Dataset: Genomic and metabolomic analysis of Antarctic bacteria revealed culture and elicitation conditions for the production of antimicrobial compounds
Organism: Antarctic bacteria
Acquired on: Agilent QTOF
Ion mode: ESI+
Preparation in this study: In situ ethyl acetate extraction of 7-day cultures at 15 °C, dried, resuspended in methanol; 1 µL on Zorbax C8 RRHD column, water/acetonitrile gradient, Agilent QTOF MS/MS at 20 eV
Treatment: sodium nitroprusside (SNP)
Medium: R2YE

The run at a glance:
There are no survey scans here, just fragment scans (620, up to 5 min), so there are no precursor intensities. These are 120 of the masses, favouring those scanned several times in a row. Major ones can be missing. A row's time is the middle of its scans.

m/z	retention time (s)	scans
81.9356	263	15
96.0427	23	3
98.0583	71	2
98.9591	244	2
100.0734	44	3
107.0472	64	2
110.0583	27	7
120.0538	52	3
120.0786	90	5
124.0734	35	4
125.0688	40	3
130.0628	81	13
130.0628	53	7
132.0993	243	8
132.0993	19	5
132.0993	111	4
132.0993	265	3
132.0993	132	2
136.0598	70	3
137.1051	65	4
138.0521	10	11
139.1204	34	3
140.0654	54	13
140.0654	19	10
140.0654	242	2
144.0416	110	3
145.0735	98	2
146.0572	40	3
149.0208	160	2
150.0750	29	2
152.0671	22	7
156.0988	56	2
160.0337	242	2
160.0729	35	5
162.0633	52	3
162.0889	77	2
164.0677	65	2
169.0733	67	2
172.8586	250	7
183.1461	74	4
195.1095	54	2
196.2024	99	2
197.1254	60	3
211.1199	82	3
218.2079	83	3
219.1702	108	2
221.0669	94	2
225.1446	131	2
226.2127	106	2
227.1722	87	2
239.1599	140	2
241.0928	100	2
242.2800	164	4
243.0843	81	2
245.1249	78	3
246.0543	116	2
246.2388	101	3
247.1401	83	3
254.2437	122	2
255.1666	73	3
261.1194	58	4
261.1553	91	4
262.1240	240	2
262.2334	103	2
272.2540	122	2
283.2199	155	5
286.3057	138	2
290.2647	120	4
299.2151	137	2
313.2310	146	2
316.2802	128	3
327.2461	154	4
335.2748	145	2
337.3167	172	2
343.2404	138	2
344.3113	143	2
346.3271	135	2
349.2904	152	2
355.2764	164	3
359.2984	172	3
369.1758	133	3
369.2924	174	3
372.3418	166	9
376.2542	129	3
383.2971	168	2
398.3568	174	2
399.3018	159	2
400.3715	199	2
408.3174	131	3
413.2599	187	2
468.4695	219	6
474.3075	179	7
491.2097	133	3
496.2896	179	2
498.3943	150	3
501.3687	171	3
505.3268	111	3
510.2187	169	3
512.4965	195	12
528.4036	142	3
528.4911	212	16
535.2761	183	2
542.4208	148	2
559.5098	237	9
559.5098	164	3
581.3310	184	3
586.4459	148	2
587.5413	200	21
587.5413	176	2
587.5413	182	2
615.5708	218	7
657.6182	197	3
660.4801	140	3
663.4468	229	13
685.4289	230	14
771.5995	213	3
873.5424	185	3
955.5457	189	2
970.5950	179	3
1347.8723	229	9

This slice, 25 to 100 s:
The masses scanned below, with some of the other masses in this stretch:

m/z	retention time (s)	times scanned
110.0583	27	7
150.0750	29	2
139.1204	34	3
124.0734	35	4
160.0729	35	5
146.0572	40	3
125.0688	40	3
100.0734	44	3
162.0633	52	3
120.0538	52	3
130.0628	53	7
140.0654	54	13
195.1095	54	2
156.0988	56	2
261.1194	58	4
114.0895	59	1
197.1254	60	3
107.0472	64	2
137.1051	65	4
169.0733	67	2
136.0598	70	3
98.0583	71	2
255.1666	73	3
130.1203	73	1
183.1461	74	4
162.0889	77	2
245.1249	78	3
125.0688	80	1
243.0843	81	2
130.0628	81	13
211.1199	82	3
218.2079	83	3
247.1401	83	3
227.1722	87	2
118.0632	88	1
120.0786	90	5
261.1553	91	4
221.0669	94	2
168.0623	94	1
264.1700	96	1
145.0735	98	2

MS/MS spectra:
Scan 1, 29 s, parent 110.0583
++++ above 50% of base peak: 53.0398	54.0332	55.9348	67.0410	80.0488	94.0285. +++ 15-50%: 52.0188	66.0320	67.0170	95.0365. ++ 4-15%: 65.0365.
C6H8NO+; most likely C6H7NO as [M+H]+. No structure assigned. Estimated probability 0.96. Class: Pyridines and derivatives.
Candidates for C6H7NO [M+H]+, with the chance of each: 6-Methyl-3-hydroxypyridine, Cc1ccc(O)cn1 (0.35); something else (0.65)
Peak formulas, by exact mass: 52.0188 C3H2N+ (C3H6O lost); 53.0398 C4H5+ (C2H3NO lost); 54.0332 C3H4N+ (C3H4O lost); 66.0320 C4H4N+ (C2H4O lost); 67.0170 C4H3O+ (C2H5N lost); 80.0488 C5H6N+ (CH2O lost); 94.0285 C5H4NO+ (CH4 lost)

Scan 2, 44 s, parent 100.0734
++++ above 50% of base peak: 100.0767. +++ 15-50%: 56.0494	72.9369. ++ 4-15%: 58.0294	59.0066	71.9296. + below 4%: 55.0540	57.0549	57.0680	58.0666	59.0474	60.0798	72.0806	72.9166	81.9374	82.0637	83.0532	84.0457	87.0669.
C5H10NO+; most likely C5H9NO as [M+H]+. No structure assigned.

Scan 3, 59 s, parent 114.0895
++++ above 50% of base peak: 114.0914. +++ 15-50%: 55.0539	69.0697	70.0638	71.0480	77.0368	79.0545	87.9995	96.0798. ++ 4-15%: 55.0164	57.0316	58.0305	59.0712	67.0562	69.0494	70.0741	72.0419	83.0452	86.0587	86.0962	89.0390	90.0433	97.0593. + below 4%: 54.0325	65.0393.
Precursor loses H2O to 96.0798, C2H4 to 86.0587, C3H6 to 72.0419, C3H9N to 55.0164. Low-mass fragments fit 86.0962 C5H12N+, 86.0587 C4H8NO+, 70.0638 C4H8N+, 69.0697 C5H9+, 55.0539 C4H7+, 55.0164 C3H3O+, 54.0325 C3H4N+. Possible markers: 86.0962 (leucine or isoleucine immonium), 70.0638 (proline immonium).

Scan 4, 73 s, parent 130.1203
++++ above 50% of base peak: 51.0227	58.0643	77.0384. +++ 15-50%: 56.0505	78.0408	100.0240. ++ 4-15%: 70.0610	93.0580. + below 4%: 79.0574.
Low-mass fragments fit 58.0643 C3H8N+.

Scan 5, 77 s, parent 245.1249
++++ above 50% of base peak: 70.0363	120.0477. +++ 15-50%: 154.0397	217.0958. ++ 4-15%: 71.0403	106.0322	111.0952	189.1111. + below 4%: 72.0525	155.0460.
Ion formula probably C14H17N2O2+. A better scan would help confirm this.

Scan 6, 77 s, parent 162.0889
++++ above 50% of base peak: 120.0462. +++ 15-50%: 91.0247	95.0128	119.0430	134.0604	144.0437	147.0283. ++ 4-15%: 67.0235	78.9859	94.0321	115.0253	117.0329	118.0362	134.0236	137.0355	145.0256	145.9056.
Ion formula probably C10H12NO+. A better scan would help confirm this.

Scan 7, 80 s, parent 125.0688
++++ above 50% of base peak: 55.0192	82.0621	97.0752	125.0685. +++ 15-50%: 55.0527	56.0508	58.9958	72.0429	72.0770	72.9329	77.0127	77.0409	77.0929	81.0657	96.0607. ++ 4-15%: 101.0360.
Precursor loses HNCO to 82.0621. Low-mass fragments fit 72.0429 C3H6NO+, 56.0508 C3H6N+, 55.0527 C4H7+.

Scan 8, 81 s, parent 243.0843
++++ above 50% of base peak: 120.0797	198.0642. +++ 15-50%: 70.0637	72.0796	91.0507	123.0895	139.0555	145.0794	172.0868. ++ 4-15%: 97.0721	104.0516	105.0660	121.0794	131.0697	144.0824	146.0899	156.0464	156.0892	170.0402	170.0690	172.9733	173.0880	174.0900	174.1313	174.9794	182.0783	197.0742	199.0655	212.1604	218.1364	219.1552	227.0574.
Composition C12H11N4O2+; not identified further. A better scan would help confirm this.

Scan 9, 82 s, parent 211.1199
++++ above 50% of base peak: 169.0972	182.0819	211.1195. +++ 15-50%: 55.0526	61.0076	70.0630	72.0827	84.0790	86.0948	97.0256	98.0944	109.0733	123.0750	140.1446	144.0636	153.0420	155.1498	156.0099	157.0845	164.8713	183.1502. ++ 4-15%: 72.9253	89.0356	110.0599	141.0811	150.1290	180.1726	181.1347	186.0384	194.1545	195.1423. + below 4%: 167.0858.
Low-mass fragments fit 86.0948 C5H12N+, 84.0790 C5H10N+, 55.0526 C4H7+. Possible markers: 86.0948 (leucine or isoleucine immonium), 84.0790 (lysine or pipecolate immonium).

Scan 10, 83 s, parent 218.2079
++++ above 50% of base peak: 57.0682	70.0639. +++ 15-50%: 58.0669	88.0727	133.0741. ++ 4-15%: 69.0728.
Composition C12H28NO2+; not identified further. Estimated probability 1.00.
Peak formulas, by exact mass: 57.0682 C4H9+

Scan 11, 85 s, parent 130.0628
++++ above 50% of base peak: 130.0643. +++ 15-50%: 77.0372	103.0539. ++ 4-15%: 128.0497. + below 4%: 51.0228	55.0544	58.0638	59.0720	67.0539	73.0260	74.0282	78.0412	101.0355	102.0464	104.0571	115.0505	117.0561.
Composition C9H8N+; not identified further. Estimated probability 0.92.
Peak formulas, by exact mass: 51.0228 C4H3+ (C5H5N lost); 77.0372 C6H5+ (C3H3N lost); 103.0539 C8H7+ (HCN lost); 130.0643 C9H8N+ precursor

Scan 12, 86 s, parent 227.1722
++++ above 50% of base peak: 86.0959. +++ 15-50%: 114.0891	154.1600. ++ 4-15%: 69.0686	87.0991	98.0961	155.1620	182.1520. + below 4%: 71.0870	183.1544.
[M+H]+ of C12H22N2O2; a weak lead is Cyclo(L-leucyl-leucyl), CC(C)CC1NC(=O)C(CC(C)C)NC1=O or something close to it. Estimated probability 0.50. Class: Carboxylic acids and derivatives.
Peak formulas, by exact mass: 69.0686 C5H9+; 86.0959 C5H12N+; 98.0961 C6H12N+; 154.1600 C10H20N+ (C2H3NO2 lost); 182.1520 C11H20NO+ (CH3NO lost)

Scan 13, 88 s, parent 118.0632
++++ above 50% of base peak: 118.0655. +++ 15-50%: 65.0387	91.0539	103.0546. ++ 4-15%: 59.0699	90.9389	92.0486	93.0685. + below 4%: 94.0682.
Low-mass fragments fit 65.0387 C5H5+.

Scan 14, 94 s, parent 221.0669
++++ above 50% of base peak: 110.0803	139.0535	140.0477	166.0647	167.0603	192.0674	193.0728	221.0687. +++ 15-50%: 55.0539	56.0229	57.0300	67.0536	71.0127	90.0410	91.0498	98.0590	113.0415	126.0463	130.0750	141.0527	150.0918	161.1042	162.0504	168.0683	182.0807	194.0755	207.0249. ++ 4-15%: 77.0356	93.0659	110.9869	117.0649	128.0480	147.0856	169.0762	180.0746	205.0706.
Precursor loses CO to 193.0728. Low-mass fragments fit 71.0127 C3H3O2+, 55.0539 C4H7+.

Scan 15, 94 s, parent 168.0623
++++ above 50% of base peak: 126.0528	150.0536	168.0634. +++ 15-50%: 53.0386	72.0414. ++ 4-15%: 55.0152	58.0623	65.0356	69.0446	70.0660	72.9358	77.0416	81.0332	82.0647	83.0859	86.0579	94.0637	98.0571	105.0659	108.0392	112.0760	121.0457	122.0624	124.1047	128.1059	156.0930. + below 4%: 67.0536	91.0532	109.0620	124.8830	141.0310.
C6H11NNaO3+; most likely C6H11NO3 as [M+Na]+. No structure assigned. Estimated probability 0.76.
Peak formulas, by exact mass: 53.0386 C4H5+; 55.0152 CH4NaO+; 70.0660 C4H8N+ (C2H3NaO3 lost); 81.0332 C5H5O+; 82.0647 C5H8N+ (CH3NaO3 lost); 98.0571 C3H9NNaO+ (C3H2O2 lost); 126.0528 C4H9NNaO2+ (C2H2O lost); 150.0536 C6H9NNaO2+ (H2O lost); 168.0634 C6H11NNaO3+ precursor

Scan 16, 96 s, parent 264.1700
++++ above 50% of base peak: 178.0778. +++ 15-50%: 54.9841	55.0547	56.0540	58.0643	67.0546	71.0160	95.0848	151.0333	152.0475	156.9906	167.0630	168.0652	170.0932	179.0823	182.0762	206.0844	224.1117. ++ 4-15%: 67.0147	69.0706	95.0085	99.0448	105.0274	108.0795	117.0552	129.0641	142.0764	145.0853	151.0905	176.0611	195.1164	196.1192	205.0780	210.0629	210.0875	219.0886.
Low-mass fragments fit 69.0706 C5H9+, 67.0546 C5H7+, 58.0643 C3H8N+, 55.0547 C4H7+.

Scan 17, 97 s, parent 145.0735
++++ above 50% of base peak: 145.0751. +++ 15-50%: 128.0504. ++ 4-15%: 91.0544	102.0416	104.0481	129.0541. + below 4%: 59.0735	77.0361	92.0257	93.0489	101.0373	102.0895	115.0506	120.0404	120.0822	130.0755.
Precursor loses C3H2O3 to 59.0735. Low-mass fragments fit 91.0544 C7H7+. Possible markers: 91.0544 (benzyl or tropylium).

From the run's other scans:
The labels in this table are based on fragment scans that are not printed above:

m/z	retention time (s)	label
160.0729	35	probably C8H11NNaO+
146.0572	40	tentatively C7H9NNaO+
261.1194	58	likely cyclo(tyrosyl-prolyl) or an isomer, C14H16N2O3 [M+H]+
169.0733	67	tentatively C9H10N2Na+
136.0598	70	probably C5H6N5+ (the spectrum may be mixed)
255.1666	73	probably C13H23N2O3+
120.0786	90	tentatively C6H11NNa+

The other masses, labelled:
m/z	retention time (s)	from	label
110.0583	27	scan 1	probably C6H7NO [M+H]+
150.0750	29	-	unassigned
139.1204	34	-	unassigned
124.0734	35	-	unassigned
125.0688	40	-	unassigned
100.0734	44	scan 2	probably C5H9NO [M+H]+
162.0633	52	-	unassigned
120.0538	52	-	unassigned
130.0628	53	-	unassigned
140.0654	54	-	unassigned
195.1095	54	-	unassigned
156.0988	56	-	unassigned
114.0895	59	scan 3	unassigned
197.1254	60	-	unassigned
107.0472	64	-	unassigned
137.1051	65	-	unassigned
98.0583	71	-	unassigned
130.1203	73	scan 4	unassigned
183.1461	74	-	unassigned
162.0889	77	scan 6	tentatively C10H12NO+
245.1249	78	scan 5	tentatively C14H17N2O2+
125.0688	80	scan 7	unassigned
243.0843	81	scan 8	probably C12H11N4O2+
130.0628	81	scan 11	C9H8N+
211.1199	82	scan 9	unassigned
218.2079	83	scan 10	C12H28NO2+
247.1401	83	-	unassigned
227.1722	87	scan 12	tentatively Cyclo(L-leucyl-leucyl) or an isomer, C12H22N2O2 [M+H]+
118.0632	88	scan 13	unassigned
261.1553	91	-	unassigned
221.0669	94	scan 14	unassigned
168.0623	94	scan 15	probably C6H11NO3 [M+Na]+
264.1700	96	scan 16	unassigned
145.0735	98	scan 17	unassigned